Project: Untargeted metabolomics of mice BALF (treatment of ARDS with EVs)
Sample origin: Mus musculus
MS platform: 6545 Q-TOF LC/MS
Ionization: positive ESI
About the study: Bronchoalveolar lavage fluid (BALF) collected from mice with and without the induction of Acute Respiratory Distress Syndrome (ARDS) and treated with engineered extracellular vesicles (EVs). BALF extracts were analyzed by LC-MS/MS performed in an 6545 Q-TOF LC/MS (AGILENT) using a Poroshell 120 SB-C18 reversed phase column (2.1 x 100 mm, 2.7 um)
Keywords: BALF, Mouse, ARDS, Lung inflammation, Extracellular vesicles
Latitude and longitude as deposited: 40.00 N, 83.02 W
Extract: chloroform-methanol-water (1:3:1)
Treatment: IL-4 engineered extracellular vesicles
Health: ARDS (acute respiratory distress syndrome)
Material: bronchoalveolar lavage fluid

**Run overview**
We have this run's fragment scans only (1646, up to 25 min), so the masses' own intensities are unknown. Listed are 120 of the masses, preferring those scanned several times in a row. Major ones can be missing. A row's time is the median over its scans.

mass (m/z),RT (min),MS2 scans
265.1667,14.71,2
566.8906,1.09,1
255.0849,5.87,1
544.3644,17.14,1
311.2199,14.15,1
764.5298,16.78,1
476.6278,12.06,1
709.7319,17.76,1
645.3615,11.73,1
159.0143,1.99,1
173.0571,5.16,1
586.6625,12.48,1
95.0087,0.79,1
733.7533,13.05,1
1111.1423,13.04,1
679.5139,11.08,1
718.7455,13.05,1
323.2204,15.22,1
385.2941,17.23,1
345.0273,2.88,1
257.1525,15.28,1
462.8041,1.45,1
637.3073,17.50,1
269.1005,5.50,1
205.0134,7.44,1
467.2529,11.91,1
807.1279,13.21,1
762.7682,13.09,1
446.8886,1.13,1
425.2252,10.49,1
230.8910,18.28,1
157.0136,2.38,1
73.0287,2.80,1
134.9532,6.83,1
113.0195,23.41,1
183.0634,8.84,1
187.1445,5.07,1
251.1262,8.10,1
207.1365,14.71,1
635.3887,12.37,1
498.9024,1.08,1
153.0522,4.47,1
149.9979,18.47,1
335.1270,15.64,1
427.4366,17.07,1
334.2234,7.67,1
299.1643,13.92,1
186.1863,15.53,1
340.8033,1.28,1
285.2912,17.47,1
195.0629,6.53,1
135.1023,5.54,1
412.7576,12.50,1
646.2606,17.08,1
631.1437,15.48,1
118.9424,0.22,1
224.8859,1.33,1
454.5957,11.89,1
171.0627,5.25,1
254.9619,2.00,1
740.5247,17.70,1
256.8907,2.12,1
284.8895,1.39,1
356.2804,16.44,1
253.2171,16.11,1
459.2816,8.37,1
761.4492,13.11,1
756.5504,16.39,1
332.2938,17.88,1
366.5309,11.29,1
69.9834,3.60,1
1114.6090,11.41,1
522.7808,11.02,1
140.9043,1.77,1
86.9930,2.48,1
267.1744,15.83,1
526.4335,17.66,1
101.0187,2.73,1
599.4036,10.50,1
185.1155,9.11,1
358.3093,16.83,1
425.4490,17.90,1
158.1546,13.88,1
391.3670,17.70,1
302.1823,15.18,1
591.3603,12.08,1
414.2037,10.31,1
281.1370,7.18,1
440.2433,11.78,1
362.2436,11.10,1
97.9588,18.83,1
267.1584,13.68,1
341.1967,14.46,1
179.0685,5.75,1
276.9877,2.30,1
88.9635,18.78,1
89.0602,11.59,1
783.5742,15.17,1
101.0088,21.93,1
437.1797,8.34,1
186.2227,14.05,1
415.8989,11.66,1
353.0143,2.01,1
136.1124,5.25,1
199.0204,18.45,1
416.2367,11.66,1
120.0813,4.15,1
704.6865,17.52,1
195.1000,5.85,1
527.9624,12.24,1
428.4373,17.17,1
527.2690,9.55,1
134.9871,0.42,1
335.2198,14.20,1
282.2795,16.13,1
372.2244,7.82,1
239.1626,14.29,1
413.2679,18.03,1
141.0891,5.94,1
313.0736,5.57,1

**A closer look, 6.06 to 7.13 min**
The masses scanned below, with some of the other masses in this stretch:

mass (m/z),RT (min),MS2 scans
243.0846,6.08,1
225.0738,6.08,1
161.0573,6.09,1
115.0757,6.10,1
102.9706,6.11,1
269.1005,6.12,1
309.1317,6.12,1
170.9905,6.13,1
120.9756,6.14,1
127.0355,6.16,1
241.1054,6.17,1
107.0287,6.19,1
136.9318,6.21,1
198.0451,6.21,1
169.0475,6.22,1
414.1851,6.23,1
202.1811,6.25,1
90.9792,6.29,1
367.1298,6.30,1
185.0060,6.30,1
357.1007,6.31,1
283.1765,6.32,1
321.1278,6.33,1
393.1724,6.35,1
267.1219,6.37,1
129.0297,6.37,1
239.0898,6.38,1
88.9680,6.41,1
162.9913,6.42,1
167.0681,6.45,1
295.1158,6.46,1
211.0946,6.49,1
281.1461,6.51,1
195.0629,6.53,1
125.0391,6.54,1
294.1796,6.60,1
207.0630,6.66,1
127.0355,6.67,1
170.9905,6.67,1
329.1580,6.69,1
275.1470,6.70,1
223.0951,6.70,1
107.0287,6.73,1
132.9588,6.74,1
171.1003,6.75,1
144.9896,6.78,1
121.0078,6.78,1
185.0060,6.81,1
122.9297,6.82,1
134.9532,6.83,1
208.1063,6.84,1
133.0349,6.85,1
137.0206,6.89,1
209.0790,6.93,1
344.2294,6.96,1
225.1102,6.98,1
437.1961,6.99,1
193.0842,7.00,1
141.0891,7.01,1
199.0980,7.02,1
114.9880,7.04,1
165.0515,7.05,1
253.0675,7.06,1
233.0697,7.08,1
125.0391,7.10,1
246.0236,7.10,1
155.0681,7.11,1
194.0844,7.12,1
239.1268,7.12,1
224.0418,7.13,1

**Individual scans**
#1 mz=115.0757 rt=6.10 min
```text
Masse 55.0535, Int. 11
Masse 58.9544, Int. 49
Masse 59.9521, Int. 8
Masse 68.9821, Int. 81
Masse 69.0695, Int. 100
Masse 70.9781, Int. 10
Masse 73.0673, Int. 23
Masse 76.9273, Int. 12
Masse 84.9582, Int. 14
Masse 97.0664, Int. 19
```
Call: Ion formula C6H11O2+; adduct and structure open. A better scan would help confirm this. Much of the strong signal is not assigned to this ion.

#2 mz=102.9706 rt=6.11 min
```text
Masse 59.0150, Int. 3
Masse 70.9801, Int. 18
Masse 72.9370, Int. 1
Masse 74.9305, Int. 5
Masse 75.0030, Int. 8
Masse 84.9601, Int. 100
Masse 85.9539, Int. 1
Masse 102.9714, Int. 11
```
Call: Reads as inorganic or metal-containing ion. Confidence 0.80.

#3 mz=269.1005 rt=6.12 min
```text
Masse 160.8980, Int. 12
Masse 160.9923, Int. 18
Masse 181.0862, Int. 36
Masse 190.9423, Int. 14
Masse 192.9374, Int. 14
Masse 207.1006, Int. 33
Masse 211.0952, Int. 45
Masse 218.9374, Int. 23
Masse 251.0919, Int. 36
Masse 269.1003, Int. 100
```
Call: Ion formula probably C11H18NaO6+.

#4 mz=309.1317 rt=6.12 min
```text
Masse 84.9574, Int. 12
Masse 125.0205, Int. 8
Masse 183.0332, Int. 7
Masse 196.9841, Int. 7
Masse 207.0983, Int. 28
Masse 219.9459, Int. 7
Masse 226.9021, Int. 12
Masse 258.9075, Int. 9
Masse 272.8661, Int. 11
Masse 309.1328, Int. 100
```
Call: Ion formula probably C14H22NaO6+.

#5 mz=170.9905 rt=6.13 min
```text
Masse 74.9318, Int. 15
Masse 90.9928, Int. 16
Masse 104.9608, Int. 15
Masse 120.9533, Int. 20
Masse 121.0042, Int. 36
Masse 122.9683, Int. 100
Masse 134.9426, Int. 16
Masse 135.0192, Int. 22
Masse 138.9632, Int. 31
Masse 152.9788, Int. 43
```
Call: Reads as inorganic or metal-containing ion. Confidence 0.80.

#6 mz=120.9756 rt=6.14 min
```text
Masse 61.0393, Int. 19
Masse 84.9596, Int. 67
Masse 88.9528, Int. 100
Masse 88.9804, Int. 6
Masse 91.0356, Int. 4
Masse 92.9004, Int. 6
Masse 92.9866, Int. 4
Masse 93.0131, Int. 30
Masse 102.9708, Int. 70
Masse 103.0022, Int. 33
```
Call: Reads as inorganic or metal-containing ion. Confidence 0.80.

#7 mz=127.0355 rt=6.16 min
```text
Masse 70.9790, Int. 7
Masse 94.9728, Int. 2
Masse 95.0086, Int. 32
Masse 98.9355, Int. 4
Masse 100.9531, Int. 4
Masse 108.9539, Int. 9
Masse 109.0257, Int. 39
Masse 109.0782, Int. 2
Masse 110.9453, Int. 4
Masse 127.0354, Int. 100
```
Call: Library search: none. No formula scored well. Precursor loses H2O to 109.0257, CH4O to 95.0086.

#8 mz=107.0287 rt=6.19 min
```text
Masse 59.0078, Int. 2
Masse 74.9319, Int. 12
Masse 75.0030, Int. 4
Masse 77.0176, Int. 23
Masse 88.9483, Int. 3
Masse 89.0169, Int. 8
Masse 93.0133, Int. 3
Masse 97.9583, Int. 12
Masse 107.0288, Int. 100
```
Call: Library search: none. No formula scored well. Precursor loses H2O to 89.0169, CH2O to 77.0176, CH4O to 75.0030.

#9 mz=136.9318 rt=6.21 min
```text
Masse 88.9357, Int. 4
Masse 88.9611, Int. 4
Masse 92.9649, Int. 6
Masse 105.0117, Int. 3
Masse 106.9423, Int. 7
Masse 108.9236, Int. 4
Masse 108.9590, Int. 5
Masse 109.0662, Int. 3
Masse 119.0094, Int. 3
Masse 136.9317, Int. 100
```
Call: Reads as inorganic or metal-containing ion. A better scan would help confirm this. Confidence 0.61.

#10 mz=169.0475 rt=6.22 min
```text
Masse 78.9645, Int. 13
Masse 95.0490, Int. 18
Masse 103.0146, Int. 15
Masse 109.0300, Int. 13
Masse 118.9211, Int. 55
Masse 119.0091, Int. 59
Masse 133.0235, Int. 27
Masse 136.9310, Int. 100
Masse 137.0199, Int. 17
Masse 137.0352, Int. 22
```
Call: Ion formula probably C6H10NaO4+. Much of the strong signal is not assigned to this ion.

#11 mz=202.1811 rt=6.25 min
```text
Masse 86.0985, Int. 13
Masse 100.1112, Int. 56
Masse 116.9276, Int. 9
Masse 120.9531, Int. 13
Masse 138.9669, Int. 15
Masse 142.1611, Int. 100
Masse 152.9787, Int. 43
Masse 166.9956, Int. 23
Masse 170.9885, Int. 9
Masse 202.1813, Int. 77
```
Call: Ion formula C11H24NO2+; adduct and structure open. A better scan would help confirm this. Much of the strong signal is not assigned to this ion.

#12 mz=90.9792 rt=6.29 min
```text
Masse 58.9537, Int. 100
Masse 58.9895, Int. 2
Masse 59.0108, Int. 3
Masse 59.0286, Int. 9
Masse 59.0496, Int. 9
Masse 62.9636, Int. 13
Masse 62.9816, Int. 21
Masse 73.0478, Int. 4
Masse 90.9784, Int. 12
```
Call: Reads as inorganic or metal-containing ion. Confidence 0.80.

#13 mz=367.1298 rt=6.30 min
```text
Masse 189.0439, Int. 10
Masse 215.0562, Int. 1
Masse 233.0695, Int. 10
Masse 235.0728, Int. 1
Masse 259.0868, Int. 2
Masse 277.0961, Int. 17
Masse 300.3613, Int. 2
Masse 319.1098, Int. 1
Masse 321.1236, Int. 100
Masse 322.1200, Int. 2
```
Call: Best formula C20H18N2O5 as [M+H]+; not identified further.
Fragment ions:
233.0695: C15H9N2O+
277.0961: C17H13N2O2+ (C3H6O3 lost)
321.1236: C19H17N2O3+ (CH2O2 lost)

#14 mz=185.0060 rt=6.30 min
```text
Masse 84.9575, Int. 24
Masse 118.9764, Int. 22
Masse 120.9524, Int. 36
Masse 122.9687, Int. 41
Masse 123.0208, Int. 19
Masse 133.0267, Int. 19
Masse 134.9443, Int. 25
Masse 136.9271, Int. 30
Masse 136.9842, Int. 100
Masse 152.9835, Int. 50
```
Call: Reads as inorganic or metal-containing ion. A better scan would help confirm this. Confidence 0.78.

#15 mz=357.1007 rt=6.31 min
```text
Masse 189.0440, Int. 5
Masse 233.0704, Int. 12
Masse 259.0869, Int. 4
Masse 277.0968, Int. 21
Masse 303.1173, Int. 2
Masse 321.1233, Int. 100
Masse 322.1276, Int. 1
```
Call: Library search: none. Tentative formulas, best first: C19H18ClN2O3+, score 0.15. Precursor loses HCl to 321.1233.

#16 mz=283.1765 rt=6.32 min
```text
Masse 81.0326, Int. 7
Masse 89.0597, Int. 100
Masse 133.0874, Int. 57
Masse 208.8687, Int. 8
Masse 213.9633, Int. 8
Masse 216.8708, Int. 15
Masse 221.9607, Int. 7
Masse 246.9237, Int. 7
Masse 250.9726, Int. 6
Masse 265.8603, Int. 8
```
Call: [M+H]+ of C12H26O7; best candidate, uncertain: Hexaethylene glycol, OCCOCCOCCOCCOCCOCCO. Confidence 0.58. Class: Organooxygen compounds.
Fragment ions:
81.0326: C5H5O+
89.0597: C4H9O2+
Ranked candidates for C12H26O7 [M+H]+:
Hexaethylene glycol, OCCOCCOCCOCCOCCOCCO: 0.58
something else: 0.42

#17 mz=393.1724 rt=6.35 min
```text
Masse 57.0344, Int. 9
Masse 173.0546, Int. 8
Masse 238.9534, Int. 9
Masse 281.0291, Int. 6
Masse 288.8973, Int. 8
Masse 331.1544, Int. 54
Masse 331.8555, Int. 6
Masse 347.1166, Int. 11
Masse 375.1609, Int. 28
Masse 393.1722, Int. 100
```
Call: Ion formula probably C25H21N4O+.

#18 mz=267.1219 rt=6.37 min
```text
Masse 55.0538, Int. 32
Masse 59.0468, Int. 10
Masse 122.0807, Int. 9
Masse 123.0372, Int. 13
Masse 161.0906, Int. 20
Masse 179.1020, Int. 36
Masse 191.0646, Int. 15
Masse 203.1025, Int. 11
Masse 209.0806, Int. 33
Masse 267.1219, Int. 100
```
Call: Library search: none. No formula scored well.

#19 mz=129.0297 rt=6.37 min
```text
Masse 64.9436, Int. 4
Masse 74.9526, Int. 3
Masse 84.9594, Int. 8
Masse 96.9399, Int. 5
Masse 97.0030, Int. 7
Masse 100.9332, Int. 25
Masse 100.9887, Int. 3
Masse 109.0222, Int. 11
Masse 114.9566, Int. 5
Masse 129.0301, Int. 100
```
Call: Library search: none. No formula scored well. Precursor loses HF to 109.0222, CH4O to 97.0030.

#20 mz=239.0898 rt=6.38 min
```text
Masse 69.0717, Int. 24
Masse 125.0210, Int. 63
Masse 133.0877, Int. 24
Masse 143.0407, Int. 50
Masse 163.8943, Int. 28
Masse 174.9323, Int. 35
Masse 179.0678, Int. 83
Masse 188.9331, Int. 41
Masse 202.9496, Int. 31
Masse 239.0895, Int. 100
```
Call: Ion formula probably C10H16NaO5+. Much of the strong signal is not assigned to this ion.

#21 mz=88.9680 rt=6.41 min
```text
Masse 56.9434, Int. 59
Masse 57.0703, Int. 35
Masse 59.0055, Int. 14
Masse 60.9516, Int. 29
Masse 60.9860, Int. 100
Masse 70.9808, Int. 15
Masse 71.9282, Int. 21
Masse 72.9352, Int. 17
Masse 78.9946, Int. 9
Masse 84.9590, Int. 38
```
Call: Reads as inorganic or metal-containing ion. Confidence 0.80.

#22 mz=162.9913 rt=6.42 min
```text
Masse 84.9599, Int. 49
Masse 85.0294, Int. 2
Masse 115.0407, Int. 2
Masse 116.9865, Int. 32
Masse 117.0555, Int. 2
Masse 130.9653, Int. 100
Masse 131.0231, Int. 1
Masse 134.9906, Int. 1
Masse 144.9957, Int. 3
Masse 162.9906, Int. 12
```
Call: Reads as inorganic or metal-containing ion. Confidence 0.80.

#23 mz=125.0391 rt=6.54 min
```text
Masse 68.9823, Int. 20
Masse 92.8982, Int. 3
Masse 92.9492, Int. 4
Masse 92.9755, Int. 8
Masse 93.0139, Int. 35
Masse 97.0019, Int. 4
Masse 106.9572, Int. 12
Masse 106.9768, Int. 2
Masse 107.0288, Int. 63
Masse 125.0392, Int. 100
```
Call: Reads as aluminium adduct ion (AlC2H10O4+). Confidence 0.79.

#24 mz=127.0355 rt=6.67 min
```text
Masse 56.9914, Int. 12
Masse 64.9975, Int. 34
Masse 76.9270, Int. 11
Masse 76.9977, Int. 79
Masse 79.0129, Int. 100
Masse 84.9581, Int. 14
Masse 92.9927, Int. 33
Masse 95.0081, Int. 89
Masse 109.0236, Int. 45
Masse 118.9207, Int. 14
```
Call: Reads as magnesium adduct ion (MgC3H7N2O2+). Confidence 0.71.

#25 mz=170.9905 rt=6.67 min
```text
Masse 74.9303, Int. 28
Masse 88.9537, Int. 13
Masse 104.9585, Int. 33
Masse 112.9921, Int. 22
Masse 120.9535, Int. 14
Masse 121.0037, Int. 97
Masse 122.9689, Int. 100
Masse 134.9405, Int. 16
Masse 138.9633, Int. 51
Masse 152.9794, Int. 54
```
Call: Reads as inorganic or metal-containing ion. Confidence 0.80.

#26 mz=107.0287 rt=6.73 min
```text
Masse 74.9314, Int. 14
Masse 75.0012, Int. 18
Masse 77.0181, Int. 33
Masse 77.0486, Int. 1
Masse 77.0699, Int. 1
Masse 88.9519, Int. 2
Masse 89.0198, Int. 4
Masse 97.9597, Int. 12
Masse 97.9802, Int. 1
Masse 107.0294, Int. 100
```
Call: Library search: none. No formula scored well. Precursor loses CH2O to 77.0181, CH4O to 75.0012.

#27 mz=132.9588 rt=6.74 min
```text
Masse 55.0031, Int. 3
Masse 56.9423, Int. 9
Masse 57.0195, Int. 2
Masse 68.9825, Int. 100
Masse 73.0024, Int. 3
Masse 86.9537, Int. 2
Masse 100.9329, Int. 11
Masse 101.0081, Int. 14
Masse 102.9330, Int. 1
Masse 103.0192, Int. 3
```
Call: Reads as inorganic or metal-containing ion. Confidence 0.80.

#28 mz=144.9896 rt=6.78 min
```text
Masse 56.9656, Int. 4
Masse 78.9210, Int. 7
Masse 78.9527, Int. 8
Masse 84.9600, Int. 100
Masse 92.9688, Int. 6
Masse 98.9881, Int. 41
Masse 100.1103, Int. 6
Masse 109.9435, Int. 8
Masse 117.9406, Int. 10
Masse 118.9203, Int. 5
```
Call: Reads as inorganic or metal-containing ion. Confidence 0.80.

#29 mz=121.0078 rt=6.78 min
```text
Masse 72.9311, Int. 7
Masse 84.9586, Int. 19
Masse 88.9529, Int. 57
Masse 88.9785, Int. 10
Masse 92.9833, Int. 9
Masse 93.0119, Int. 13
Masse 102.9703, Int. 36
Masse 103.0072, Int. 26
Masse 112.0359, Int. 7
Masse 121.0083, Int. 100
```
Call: Reads as inorganic or metal-containing ion. Confidence 0.80.

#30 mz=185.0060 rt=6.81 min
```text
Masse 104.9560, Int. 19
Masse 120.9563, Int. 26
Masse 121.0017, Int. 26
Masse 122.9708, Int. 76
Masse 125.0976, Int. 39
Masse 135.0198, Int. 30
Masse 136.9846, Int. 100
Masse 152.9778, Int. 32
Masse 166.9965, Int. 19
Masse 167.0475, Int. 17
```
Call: Reads as inorganic or metal-containing ion. A better scan would help confirm this. Confidence 0.78.

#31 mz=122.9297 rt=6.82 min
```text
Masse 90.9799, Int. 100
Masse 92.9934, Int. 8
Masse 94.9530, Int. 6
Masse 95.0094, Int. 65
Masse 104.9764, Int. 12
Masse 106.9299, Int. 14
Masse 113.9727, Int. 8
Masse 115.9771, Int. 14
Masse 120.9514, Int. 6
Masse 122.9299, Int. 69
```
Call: Reads as inorganic or metal-containing ion. Confidence 0.80.

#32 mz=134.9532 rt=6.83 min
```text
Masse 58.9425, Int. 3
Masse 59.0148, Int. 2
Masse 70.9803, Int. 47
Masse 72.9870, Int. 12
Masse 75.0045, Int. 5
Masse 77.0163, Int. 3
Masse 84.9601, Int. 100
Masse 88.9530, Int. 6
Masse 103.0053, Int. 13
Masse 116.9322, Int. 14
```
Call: Reads as inorganic or metal-containing ion. Confidence 0.80.

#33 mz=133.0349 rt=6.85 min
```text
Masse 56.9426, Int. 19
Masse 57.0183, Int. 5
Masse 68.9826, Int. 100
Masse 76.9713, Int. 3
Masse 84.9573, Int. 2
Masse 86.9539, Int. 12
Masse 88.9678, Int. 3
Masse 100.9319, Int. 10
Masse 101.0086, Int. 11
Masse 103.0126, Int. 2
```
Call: Reads as magnesium adduct ion (MgC3H9O4+). Confidence 0.74.

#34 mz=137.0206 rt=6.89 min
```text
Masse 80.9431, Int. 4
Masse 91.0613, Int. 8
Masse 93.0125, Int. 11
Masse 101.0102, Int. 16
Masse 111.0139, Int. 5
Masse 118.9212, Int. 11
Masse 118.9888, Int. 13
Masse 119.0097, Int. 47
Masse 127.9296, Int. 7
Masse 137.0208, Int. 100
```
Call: Reads as inorganic or metal-containing ion. A better scan would help confirm this. Confidence 0.66.

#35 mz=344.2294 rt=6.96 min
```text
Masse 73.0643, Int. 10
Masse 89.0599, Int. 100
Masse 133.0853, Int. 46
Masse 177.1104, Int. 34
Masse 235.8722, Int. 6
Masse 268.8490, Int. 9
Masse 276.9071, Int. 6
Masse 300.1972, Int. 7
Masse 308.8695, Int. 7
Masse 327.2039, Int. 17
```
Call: [M+NH4]+ of C14H30O8; best candidate, uncertain: heptaethylene glycol, OCCOCCOCCOCCOCCOCCOCCO. This ion alone may not settle the call. Confidence 0.56.
Fragment ions:
73.0643: C4H9O+
89.0599: C4H9O2+
133.0853: C6H13O3+

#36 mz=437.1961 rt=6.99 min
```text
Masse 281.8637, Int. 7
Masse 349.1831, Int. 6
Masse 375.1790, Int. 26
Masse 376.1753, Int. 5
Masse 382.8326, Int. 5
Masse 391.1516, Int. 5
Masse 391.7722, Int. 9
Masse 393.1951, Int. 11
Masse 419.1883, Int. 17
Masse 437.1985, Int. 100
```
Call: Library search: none. No formula scored well. Precursor loses C2H6O to 391.1516.

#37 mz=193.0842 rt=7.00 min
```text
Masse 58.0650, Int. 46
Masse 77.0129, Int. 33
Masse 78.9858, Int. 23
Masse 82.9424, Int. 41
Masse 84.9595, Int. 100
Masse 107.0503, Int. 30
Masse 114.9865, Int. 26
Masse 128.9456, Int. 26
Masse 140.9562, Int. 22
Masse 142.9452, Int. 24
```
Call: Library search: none. No formula scored well.

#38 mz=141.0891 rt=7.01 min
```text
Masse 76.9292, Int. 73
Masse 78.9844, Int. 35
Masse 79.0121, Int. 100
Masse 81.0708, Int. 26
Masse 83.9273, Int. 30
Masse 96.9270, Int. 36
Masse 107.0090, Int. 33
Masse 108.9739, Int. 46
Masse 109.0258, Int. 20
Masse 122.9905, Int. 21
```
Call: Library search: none. No formula scored well.

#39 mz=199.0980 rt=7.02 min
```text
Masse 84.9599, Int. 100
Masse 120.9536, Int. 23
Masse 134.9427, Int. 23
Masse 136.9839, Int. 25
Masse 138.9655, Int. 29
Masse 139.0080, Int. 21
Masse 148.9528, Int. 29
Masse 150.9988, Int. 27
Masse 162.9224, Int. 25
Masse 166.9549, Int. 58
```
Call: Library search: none. No formula scored well.

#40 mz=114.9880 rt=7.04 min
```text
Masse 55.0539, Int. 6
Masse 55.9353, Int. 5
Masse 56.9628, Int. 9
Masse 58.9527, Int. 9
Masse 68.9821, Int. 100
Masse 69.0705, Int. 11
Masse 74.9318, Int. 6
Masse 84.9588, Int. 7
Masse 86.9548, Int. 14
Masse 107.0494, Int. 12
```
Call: Reads as inorganic or metal-containing ion. Confidence 0.80.

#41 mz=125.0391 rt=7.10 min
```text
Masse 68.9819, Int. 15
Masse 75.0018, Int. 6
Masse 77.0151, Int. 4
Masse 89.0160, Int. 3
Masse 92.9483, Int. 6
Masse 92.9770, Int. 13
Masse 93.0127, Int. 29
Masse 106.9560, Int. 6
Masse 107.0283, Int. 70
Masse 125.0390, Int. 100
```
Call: Reads as aluminium adduct ion (AlC2H10O4+). Confidence 0.79.

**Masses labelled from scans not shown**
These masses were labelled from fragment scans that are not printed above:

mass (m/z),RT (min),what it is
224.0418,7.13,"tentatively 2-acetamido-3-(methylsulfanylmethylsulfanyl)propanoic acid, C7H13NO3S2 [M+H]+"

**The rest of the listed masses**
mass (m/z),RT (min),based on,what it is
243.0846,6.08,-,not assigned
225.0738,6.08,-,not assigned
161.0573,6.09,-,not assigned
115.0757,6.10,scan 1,probably C6H11O2+ (the spectrum may be mixed)
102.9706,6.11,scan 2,probably an inorganic or metal-containing ion
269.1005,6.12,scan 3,tentatively C11H18NaO6+
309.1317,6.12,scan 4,tentatively C14H22NaO6+
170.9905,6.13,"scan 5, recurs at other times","probably an inorganic or metal-containing ion (perhaps background, or a peak's tail)"
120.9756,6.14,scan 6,probably an inorganic or metal-containing ion
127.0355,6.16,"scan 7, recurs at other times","not assigned (perhaps background, or a peak's tail)"
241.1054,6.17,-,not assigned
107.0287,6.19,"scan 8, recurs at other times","not assigned (perhaps background, or a peak's tail)"
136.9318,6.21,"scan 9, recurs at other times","probably an inorganic or metal-containing ion (perhaps background, or a peak's tail)"
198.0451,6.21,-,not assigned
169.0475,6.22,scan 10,tentatively C6H10NaO4+ (the spectrum may be mixed)
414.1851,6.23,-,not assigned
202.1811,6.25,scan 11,probably C11H24NO2+ (the spectrum may be mixed)
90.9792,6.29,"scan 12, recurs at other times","probably an inorganic or metal-containing ion (perhaps background, or a peak's tail)"
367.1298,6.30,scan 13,probably C20H18N2O5 [M+H]+
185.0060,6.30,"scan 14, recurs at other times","probably an inorganic or metal-containing ion (perhaps background, or a peak's tail)"
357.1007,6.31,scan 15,not assigned
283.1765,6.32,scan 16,"tentatively Hexaethylene glycol, C12H26O7 [M+H]+, usually a lab contaminant"
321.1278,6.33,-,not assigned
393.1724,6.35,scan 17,tentatively C25H21N4O+
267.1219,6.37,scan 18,not assigned
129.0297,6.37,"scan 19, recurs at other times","not assigned (perhaps background, or a peak's tail)"
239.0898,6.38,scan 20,tentatively C10H16NaO5+ (the spectrum may be mixed)
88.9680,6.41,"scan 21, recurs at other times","probably an inorganic or metal-containing ion (perhaps background, or a peak's tail)"
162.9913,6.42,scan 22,probably an inorganic or metal-containing ion
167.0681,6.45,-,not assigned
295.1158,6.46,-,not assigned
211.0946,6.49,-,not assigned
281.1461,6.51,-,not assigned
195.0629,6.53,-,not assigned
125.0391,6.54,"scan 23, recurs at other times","probably an aluminium adduct ion (perhaps background, or a peak's tail)"
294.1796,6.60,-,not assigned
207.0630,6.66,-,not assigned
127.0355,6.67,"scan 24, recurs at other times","probably a magnesium adduct ion (perhaps background, or a peak's tail)"
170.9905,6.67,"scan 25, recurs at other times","probably an inorganic or metal-containing ion (perhaps background, or a peak's tail)"
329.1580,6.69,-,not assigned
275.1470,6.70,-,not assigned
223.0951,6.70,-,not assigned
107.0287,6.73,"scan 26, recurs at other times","not assigned (perhaps background, or a peak's tail)"
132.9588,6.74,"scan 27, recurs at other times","probably an inorganic or metal-containing ion (perhaps background, or a peak's tail)"
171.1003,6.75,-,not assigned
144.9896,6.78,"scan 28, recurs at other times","probably an inorganic or metal-containing ion (perhaps background, or a peak's tail)"
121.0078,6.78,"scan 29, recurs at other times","probably an inorganic or metal-containing ion (perhaps background, or a peak's tail)"
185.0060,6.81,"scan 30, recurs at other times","probably an inorganic or metal-containing ion (perhaps background, or a peak's tail)"
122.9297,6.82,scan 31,probably an inorganic or metal-containing ion
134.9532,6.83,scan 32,probably an inorganic or metal-containing ion
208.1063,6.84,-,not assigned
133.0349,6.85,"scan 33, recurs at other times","probably a magnesium adduct ion (perhaps background, or a peak's tail)"
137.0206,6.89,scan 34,probably an inorganic or metal-containing ion
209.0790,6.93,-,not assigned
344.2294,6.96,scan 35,"tentatively heptaethylene glycol, C14H30O8 [M+NH4]+, usually a lab contaminant"
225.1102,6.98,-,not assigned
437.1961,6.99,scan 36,not assigned
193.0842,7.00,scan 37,not assigned
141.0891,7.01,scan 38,not assigned
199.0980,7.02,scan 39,not assigned
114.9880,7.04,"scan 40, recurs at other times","probably an inorganic or metal-containing ion (perhaps background, or a peak's tail)"
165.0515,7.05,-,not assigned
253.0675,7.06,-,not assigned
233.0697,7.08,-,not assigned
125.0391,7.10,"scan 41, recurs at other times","probably an aluminium adduct ion (perhaps background, or a peak's tail)"
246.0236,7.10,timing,probably [M+Na]+ of the molecule that gives 224.0418 (C7H13NO3S2)
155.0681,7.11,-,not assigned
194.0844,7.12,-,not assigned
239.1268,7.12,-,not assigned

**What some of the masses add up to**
- At 7.13 min, 2 masses probably come from one molecule, tentatively 2-acetamido-3-(methylsulfanylmethylsulfanyl)propanoic acid (C7H13NO3S2): 224.0418 [M+H]+ and 246.0236 [M+Na]+.